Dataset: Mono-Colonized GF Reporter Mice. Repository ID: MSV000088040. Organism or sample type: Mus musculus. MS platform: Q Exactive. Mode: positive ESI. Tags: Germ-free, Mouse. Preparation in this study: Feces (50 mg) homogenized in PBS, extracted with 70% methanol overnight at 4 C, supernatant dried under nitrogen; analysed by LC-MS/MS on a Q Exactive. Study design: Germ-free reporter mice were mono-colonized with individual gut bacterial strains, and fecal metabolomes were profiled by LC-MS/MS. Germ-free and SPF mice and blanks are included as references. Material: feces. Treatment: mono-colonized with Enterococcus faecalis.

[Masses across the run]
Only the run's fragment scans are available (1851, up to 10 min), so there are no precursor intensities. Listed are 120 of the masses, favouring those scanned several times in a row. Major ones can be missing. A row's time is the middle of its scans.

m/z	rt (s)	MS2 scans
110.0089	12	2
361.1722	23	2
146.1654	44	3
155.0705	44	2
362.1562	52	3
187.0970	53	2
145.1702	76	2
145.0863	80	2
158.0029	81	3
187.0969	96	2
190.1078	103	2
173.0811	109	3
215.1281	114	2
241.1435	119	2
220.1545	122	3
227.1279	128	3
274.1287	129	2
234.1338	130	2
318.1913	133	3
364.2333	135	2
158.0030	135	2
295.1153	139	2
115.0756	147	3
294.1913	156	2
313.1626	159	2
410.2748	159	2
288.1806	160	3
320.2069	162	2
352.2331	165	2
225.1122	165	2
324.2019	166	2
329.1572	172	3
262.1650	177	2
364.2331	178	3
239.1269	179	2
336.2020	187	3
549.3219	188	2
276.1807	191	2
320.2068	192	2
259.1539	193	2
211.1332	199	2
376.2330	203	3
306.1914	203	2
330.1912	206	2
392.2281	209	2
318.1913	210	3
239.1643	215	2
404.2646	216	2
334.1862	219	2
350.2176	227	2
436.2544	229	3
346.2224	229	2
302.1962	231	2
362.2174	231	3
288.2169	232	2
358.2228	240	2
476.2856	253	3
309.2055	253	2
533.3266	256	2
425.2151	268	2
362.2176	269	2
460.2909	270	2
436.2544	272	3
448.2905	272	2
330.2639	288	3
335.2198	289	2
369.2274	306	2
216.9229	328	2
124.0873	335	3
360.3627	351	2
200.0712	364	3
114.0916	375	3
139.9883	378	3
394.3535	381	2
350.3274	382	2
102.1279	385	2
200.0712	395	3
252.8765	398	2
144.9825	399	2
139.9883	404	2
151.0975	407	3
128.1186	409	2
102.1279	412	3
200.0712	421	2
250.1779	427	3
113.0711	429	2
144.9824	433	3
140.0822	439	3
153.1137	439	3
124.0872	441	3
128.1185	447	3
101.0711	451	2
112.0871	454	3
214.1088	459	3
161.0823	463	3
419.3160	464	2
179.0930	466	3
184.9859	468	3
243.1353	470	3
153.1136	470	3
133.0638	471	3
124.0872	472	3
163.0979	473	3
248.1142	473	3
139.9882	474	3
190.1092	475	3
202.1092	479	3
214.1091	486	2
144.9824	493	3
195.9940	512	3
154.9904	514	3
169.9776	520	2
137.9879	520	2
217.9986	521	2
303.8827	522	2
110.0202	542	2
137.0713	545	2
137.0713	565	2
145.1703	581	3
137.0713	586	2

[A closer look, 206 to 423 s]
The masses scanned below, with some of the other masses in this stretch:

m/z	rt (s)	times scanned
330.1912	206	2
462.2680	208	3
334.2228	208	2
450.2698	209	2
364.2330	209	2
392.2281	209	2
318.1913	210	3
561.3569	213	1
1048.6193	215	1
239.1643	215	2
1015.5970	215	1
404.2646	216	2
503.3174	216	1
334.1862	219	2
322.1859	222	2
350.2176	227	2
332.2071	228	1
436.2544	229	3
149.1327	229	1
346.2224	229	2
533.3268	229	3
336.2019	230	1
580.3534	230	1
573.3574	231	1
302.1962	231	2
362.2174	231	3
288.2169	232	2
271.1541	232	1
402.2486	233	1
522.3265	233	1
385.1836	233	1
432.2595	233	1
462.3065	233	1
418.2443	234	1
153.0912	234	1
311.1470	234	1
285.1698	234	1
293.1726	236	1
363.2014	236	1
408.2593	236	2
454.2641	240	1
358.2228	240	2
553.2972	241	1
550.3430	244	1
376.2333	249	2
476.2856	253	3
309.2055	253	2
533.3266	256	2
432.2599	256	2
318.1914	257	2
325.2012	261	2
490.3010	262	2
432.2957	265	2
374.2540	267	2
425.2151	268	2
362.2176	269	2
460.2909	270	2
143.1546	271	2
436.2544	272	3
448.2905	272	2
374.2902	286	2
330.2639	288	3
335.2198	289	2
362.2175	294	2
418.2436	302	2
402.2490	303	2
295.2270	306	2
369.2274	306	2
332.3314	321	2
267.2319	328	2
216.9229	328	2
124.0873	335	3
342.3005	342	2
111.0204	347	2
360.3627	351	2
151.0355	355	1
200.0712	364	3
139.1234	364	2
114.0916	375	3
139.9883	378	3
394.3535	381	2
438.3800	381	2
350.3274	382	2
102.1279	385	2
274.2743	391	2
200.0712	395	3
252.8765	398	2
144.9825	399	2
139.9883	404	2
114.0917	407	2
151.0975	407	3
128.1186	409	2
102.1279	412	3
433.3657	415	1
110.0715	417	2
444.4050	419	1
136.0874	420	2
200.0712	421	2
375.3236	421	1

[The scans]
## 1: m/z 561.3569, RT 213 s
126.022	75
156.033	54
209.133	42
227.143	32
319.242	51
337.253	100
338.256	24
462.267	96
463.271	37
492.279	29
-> Ion C28H53N2O7S+, likely [M+NH4]+ of C28H49NO7S; structure open.
Peak assignments:
m/z 126.022 C2H8NO3S+
m/z 156.033 C3H10NO4S+
m/z 227.143 C16H19O+
m/z 319.242 C16H35N2O2S+
m/z 337.253 C16H37N2O3S+
m/z 462.267 C26H40NO4S+

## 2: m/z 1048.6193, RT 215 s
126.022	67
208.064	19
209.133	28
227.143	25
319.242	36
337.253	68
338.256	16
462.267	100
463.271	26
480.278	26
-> Likely Taurocholic acid, CC(CCC(=O)NCCS(=O)(=O)O)C1CCC2C3C(O)CC4CC(O)CCC4(C)C3CC(O)C12C or a close isomer (C26H45NO7S, [2M+NH4]+). Likely class: Steroids and steroid derivatives. This ion alone may not settle the call.
Peak assignments:
m/z 126.022 C2H8NO3S+
m/z 208.064 C7H14NO4S+
m/z 227.143 C16H19O+

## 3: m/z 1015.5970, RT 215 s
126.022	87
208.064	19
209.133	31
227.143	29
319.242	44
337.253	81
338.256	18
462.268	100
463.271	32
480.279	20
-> Not annotated.

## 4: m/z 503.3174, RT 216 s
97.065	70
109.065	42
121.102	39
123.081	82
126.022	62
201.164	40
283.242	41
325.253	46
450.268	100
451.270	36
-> Likely CC(CC(=O)NCCS(=O)(=O)O)C1CCC2C3C(O)CC4CC(O)CCC4(C)C3CCC12C or a close isomer (C25H43NO6S, [M+NH4]+). Likely class: Steroids and steroid derivatives.
Peak assignments:
m/z 97.065 C6H9O+
m/z 109.065 C7H9O+
m/z 126.022 C2H8NO3S+
m/z 201.164 C15H21+
m/z 325.253 C23H33O+
m/z 450.268 C25H40NO4S+ (2 H2O + NH3 lost)

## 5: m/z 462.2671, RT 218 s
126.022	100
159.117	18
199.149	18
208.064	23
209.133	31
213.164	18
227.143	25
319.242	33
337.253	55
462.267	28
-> Ion formula probably C26H40NO4S+.
Peak assignments:
m/z 126.022 C2H8NO3S+
m/z 159.117 C12H15+
m/z 199.149 C15H19+
m/z 208.064 C7H14NO4S+
m/z 209.133 C16H17+
m/z 213.164 C16H21+
m/z 227.143 C16H19O+
m/z 319.242 C24H31+
m/z 337.253 C24H33O+
m/z 462.267 C26H40NO4S+ precursor

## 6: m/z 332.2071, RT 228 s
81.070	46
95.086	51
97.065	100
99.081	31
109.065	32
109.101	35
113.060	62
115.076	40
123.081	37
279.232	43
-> Ion C16H30NO6+, likely [M+NH4]+ of C16H26O6; structure open.
Peak assignments:
m/z 81.070 C6H9+
m/z 95.086 C7H11+
m/z 97.065 C6H9O+
m/z 99.081 C6H11O+
m/z 109.065 C7H9O+
m/z 109.101 C8H13+
m/z 113.060 C6H9O2+
m/z 115.076 C6H11O2+

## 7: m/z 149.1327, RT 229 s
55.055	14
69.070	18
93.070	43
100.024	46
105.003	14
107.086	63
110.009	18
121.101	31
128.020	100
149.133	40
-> The ion is C11H17+.

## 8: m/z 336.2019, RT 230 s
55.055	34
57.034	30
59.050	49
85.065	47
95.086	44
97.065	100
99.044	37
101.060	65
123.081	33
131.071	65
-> Ion C15H30NO7+, likely [M+NH4]+ of C15H26O7; structure open.
Peak assignments:
m/z 55.055 C4H7+
m/z 57.034 C3H5O+
m/z 59.050 C3H7O+
m/z 85.065 C5H9O+
m/z 95.086 C7H11+
m/z 97.065 C6H9O+
m/z 99.044 C5H7O2+
m/z 101.060 C5H9O2+
m/z 131.071 C6H11O3+

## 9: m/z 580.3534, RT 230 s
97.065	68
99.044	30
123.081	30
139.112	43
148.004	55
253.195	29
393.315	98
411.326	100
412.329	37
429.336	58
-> Small ions: 139.112 C9H15O+, 99.044 C5H7O2+, 97.065 C6H9O+.

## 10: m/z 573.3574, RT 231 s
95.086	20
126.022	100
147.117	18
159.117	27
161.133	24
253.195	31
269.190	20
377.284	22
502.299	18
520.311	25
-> Ion C29H53N2O7S+, likely [M+NH4]+ of C29H49NO7S; structure open. Likely class: Steroids and steroid derivatives.
Peak assignments:
m/z 95.086 C7H11+
m/z 126.022 C2H8NO3S+
m/z 147.117 C11H15+
m/z 159.117 C12H15+
m/z 161.133 C12H17+
m/z 253.195 C19H25+
m/z 269.190 C19H25O+
m/z 502.299 C29H44NO4S+
m/z 520.311 C29H46NO5S+ (2 H2O + NH3 lost)

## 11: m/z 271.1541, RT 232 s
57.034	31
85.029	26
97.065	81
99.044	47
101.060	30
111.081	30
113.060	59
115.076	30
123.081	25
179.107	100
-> Ion C14H23O5+, likely [M+H]+ of C14H22O5; structure open.
Peak assignments:
m/z 57.034 C3H5O+
m/z 85.029 C4H5O2+
m/z 97.065 C6H9O+
m/z 99.044 C5H7O2+
m/z 101.060 C5H9O2+
m/z 111.081 C7H11O+
m/z 113.060 C6H9O2+
m/z 115.076 C6H11O2+
m/z 179.107 C11H15O2+ (C3H8O3 lost)

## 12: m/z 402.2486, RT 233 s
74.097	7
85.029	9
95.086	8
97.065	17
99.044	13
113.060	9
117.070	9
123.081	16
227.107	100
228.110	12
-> Ion formula probably C20H36NO7+. This ion alone may not settle the call. Some main peaks are unassigned, so the spectrum may be mixed.

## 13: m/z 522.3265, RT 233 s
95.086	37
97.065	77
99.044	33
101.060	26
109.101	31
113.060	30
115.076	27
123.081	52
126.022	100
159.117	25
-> Ion formula probably C29H48NO5S+. Likely class: Steroids and steroid derivatives. This scan alone may not settle the call.
Peak assignments:
m/z 95.086 C7H11+
m/z 97.065 C6H9O+
m/z 99.044 C5H7O2+
m/z 101.060 C5H9O2+
m/z 109.101 C8H13+
m/z 113.060 C6H9O2+
m/z 115.076 C6H11O2+
m/z 126.022 C2H8NO3S+
m/z 159.117 C12H15+

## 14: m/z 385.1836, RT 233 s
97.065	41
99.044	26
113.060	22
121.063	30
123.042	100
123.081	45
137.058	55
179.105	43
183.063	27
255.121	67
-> Ion formula probably C17H30NaO8+. This ion alone may not settle the call.
Peak assignments:
m/z 97.065 C6H9O+
m/z 99.044 C5H7O2+
m/z 113.060 C6H9O2+
m/z 121.063 C6H10NaO+
m/z 123.042 C5H8NaO2+
m/z 137.058 C6H10NaO2+
m/z 179.105 C9H16NaO2+
m/z 183.063 C7H12NaO4+
m/z 255.121 C11H20NaO5+

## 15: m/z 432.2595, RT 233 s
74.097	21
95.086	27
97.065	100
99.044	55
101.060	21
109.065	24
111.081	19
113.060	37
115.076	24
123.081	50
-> Ion formula probably C21H38NO8+.
Peak assignments:
m/z 95.086 C7H11+
m/z 97.065 C6H9O+
m/z 99.044 C5H7O2+
m/z 101.060 C5H9O2+
m/z 109.065 C7H9O+
m/z 111.081 C7H11O+
m/z 113.060 C6H9O2+
m/z 115.076 C6H11O2+

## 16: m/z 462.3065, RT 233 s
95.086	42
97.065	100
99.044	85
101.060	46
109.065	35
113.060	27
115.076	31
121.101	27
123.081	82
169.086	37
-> Ion formula probably C23H44NO8+.
Peak assignments:
m/z 95.086 C7H11+
m/z 97.065 C6H9O+
m/z 99.044 C5H7O2+
m/z 101.060 C5H9O2+
m/z 109.065 C7H9O+
m/z 113.060 C6H9O2+
m/z 115.076 C6H11O2+
m/z 169.086 C9H13O3+

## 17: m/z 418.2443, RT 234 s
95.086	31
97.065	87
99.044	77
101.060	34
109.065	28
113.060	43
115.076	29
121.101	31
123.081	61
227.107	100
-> Ion formula probably C20H36NO8+.
Peak assignments:
m/z 95.086 C7H11+
m/z 97.065 C6H9O+
m/z 99.044 C5H7O2+
m/z 101.060 C5H9O2+
m/z 109.065 C7H9O+
m/z 113.060 C6H9O2+
m/z 115.076 C6H11O2+
m/z 227.107 C15H15O2+

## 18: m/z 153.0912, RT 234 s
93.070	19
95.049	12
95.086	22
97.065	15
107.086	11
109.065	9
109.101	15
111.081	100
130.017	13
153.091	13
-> The ion is C9H13O2+. This scan alone may not settle the call.
Peak assignments:
m/z 93.070 C7H9+ (C2H4O2 lost)
m/z 95.049 C6H7O+ (C3H6O lost)
m/z 95.086 C7H11+ (C2H2O2 lost)
m/z 97.065 C6H9O+ (C3H4O lost)
m/z 107.086 C8H11+ (CH2O2 lost)
m/z 109.065 C7H9O+ (C2H4O lost)
m/z 109.101 C8H13+ (CO2 lost)
m/z 111.081 C7H11O+ (C2H2O lost)
m/z 153.091 C9H13O2+ precursor

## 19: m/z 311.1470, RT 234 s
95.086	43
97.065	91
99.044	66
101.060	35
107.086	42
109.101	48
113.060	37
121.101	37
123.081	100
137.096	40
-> Ion C14H24NaO6+, likely [M+Na]+ of C14H24O6; structure open. This ion alone may not settle the call.
Peak assignments:
m/z 95.086 C7H11+
m/z 97.065 C6H9O+
m/z 99.044 C5H7O2+
m/z 101.060 C5H9O2+
m/z 107.086 C8H11+
m/z 109.101 C8H13+
m/z 113.060 C6H9O2+
m/z 137.096 C9H13O+

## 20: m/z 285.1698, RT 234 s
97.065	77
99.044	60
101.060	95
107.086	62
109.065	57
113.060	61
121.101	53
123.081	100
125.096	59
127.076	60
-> Ion C15H25O5+, likely [M+H]+ of C15H24O5; structure open.
Peak assignments:
m/z 97.065 C6H9O+
m/z 99.044 C5H7O2+
m/z 101.060 C5H9O2+
m/z 107.086 C8H11+
m/z 109.065 C7H9O+
m/z 113.060 C6H9O2+
m/z 125.096 C8H13O+
m/z 127.076 C7H11O2+

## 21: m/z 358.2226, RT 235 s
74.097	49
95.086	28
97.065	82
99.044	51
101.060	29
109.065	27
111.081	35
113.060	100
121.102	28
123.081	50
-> Ion formula probably C18H32NO6+.
Peak assignments:
m/z 95.086 C7H11+
m/z 97.065 C6H9O+
m/z 99.044 C5H7O2+
m/z 101.060 C5H9O2+
m/z 109.065 C7H9O+
m/z 111.081 C7H11O+
m/z 113.060 C6H9O2+

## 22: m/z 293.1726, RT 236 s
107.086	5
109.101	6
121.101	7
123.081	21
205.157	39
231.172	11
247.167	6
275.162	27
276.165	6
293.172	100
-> Ion C15H26NaO4+, likely [M+Na]+ of C15H26O4; structure open.
Peak assignments:
m/z 107.086 C8H11+
m/z 109.101 C8H13+
m/z 205.157 C12H22NaO+ (C3H4O3 lost)
m/z 231.172 C14H24NaO+ (CH2O3 lost)
m/z 247.167 C14H24NaO2+ (CH2O2 lost)
m/z 275.162 C15H24NaO3+ (H2O lost)
m/z 293.172 C15H26NaO4+ precursor

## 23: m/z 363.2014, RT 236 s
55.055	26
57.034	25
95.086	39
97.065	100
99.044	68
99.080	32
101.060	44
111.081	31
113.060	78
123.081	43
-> Ion formula probably C17H31O8+.
Peak assignments:
m/z 55.055 C4H7+
m/z 57.034 C3H5O+
m/z 95.086 C7H11+
m/z 97.065 C6H9O+
m/z 99.044 C5H7O2+
m/z 99.080 C6H11O+
m/z 101.060 C5H9O2+
m/z 111.081 C7H11O+
m/z 113.060 C6H9O2+

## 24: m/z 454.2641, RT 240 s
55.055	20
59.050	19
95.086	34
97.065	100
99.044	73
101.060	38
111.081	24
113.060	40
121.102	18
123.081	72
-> Ion C20H40NO10+, likely [M+NH4]+ of C20H36O10; structure open.
Peak assignments:
m/z 55.055 C4H7+
m/z 59.050 C3H7O+
m/z 95.086 C7H11+
m/z 97.065 C6H9O+
m/z 99.044 C5H7O2+
m/z 101.060 C5H9O2+
m/z 111.081 C7H11O+
m/z 113.060 C6H9O2+

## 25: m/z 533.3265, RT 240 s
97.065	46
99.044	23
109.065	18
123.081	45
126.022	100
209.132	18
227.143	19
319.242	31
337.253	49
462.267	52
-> Likely Taurocholic acid, CC(CCC(=O)NCCS(=O)(=O)O)C1CCC2C3C(O)CC4CC(O)CCC4(C)C3CC(O)C12C or a close isomer (C26H45NO7S, [M+NH4]+). Likely class: Steroids and steroid derivatives.
Peak assignments:
m/z 97.065 C6H9O+
m/z 99.044 C5H7O2+
m/z 109.065 C7H9O+
m/z 126.022 C2H8NO3S+
m/z 227.143 C16H19O+
m/z 462.267 C26H40NO4S+

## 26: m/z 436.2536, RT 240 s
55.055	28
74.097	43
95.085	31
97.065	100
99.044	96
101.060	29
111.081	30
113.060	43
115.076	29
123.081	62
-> Ion formula probably C20H38NO9+.
Peak assignments:
m/z 55.055 C4H7+
m/z 95.085 C7H11+
m/z 97.065 C6H9O+
m/z 99.044 C5H7O2+
m/z 101.060 C5H9O2+
m/z 111.081 C7H11O+
m/z 113.060 C6H9O2+
m/z 115.076 C6H11O2+

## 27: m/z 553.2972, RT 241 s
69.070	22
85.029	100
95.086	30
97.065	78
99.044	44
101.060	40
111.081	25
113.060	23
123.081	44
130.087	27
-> Formula candidates: C24H45N2O12+, score 0.39. Small ions: 130.087 C6H12NO2+, 113.060 C6H9O2+, 111.081 C7H11O+, 101.060 C5H9O2+, 99.044 C5H7O2+, 97.065 C6H9O+, 95.086 C7H11+, 85.029 C4H5O2+, 69.070 C5H9+.

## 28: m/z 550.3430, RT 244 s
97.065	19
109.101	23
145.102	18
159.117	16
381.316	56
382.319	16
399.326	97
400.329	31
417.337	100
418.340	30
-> The ion is C27H52NO8S+.

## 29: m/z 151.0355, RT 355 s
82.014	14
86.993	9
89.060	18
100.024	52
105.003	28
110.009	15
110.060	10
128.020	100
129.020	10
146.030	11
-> Probably not a sample metabolite as such: magnesium adduct ion, MgC5H7N2O2+.

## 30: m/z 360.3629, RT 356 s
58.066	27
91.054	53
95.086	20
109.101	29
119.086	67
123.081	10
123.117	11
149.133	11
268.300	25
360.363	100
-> [M]+ of C25H46N; a weak lead is Cetalkonium, CCCCCCCCCCCCCCCC[N+](C)(C)Cc1ccccc1 or something close to it. Likely class: Benzene and substituted derivatives.
Structure candidates for C25H46N [M]+, most likely first:
Cetalkonium, CCCCCCCCCCCCCCCC[N+](C)(C)Cc1ccccc1 12%
other 88%
Peak assignments:
m/z 58.066 C3H8N+
m/z 91.054 C7H7+
m/z 95.086 C7H11+
m/z 109.101 C8H13+
m/z 119.086 C9H11+
m/z 123.117 C9H15+
m/z 149.133 C11H17+
m/z 268.300 C18H38N+ (C7H8 lost)
m/z 360.363 C25H46N+ precursor

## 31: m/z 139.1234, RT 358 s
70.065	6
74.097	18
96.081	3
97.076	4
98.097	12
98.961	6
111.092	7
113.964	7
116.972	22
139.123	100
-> Ion formula probably C8H15N2+. The call may need more than this one scan.
Peak assignments:
m/z 70.065 C4H8N+ (C4H7N lost)
m/z 74.097 C4H12N+ (C4H3N lost)
m/z 96.081 C6H10N+ (C2H5N lost)
m/z 97.076 C5H9N2+ (C3H6 lost)
m/z 98.097 C6H12N+ (C2H3N lost)
m/z 111.092 C6H11N2+ (C2H4 lost)
m/z 139.123 C8H15N2+ precursor

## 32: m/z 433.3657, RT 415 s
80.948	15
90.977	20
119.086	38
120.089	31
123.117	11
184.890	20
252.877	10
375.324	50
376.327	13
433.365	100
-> Small ions: 123.117 C9H15+, 119.086 C9H11+.

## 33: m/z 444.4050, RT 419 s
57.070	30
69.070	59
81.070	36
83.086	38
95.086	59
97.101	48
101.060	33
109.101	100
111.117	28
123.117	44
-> Ion C26H54NO4+, likely [M+NH4]+ of C26H50O4; structure open.
Peak assignments:
m/z 57.070 C4H9+
m/z 69.070 C5H9+
m/z 81.070 C6H9+
m/z 83.086 C6H11+
m/z 95.086 C7H11+
m/z 97.101 C7H13+
m/z 101.060 C5H9O2+
m/z 109.101 C8H13+
m/z 111.117 C8H15+
m/z 123.117 C9H15+

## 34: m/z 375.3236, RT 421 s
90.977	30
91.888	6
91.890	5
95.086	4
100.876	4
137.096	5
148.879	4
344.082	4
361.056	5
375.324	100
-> The ion is C23H44NaO2+. This ion alone may not settle the call.

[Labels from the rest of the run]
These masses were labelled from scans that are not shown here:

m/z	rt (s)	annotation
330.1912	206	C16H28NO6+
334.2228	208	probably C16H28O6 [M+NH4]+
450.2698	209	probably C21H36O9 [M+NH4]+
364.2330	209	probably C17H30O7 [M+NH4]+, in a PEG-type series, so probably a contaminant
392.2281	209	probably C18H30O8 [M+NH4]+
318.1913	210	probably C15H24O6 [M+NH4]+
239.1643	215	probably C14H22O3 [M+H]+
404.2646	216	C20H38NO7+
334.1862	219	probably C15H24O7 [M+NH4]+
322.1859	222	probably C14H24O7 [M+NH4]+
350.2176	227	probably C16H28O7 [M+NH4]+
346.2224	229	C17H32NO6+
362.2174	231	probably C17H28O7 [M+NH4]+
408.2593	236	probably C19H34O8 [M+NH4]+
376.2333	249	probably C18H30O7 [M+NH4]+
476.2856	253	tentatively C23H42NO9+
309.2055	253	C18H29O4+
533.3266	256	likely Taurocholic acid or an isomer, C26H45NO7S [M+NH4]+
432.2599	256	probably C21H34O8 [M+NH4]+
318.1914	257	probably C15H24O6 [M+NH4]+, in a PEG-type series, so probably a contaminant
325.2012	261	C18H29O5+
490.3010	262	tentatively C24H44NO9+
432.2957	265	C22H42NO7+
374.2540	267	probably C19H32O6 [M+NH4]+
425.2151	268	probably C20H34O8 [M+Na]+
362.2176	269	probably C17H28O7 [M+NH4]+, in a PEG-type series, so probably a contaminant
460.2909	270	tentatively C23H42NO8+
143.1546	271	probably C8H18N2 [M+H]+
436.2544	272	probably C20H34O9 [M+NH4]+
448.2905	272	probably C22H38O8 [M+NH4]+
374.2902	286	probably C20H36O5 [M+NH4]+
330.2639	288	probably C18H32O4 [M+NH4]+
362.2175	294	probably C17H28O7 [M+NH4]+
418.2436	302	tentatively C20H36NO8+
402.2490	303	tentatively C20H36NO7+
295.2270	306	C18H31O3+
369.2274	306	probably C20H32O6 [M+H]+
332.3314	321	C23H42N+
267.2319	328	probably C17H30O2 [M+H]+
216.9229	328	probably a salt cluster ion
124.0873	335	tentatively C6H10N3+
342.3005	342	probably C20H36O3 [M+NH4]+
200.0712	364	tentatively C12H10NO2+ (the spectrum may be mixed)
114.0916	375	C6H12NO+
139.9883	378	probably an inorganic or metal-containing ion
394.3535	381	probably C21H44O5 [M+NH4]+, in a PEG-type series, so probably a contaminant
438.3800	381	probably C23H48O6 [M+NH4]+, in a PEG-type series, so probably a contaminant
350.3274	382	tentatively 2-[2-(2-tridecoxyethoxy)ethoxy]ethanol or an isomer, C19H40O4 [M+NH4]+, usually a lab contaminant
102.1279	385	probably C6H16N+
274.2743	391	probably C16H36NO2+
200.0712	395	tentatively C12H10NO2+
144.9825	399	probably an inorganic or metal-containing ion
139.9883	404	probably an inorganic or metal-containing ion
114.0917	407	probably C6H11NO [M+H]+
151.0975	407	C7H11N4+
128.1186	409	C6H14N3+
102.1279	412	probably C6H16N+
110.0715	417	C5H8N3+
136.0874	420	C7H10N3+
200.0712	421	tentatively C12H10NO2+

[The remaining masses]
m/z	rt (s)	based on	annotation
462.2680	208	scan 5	tentatively C26H40NO4S+
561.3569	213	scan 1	probably C28H49NO7S [M+NH4]+
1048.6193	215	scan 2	likely Taurocholic acid or an isomer, C26H45NO7S [2M+NH4]+
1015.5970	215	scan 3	unknown
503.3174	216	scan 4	likely CC(CC(=O)NCCS(=O)(=O)O)C1CCC2C3C(O)CC4CC(O)CCC4(C)C3CCC12C or an isomer, C25H43NO6S [M+NH4]+
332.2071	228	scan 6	probably C16H26O6 [M+NH4]+
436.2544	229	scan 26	tentatively C20H38NO9+
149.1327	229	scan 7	probably C11H17+
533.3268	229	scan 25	likely Taurocholic acid or an isomer, C26H45NO7S [M+NH4]+
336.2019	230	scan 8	probably C15H26O7 [M+NH4]+
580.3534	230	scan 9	unknown
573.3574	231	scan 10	probably C29H49NO7S [M+NH4]+
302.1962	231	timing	probably [M+NH4]+ of the molecule that gives 285.1698 (C15H24O5)
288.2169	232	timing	probably [M+NH4]+ of the molecule that gives 293.1726 (C15H26O4)
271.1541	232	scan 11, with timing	probably [M+H-H2O]+ of the molecule that gives 311.1470 (C14H24O6)
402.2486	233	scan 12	tentatively C20H36NO7+ (the spectrum may be mixed)
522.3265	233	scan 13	tentatively C29H48NO5S+
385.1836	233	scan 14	tentatively C17H30NaO8+
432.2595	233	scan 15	tentatively C21H38NO8+
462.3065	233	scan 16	tentatively C23H44NO8+
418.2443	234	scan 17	tentatively C20H36NO8+
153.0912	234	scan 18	probably C9H13O2+
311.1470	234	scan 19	probably C14H24O6 [M+Na]+
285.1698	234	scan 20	probably C15H24O5 [M+H]+
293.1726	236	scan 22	probably C15H26O4 [M+Na]+
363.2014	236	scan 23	tentatively C17H31O8+
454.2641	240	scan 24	probably C20H36O10 [M+NH4]+
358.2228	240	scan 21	tentatively C18H32NO6+
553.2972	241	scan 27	unknown
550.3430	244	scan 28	probably C27H52NO8S+
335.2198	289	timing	probably [M+Na]+ of the molecule that gives 330.2639 (C18H32O4)
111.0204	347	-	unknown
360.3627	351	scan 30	tentatively Cetalkonium or an isomer, C25H46N [M]+, usually a lab contaminant
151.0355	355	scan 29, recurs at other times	probably a magnesium adduct ion (perhaps background, or a peak's tail)
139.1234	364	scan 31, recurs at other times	tentatively C8H15N2+ (perhaps background, or a peak's tail)
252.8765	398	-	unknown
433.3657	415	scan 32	unknown
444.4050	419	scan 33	probably C26H50O4 [M+NH4]+
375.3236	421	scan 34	probably C23H44NaO2+

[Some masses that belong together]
- At 234 s, 2 masses probably come from one molecule, C14H24O6: 311.1470 [M+Na]+ and 271.1541 [M+H-H2O]+.
- At 234 s, 2 masses probably come from one molecule, C15H24O5: 285.1698 [M+H]+ and 302.1962 [M+NH4]+.
- At 236 s, 2 masses probably come from one molecule, C15H26O4: 293.1726 [M+Na]+ and 288.2169 [M+NH4]+.
- At 288 s, 2 masses probably come from one molecule, C18H32O4: 330.2639 [M+NH4]+ and 335.2198 [M+Na]+.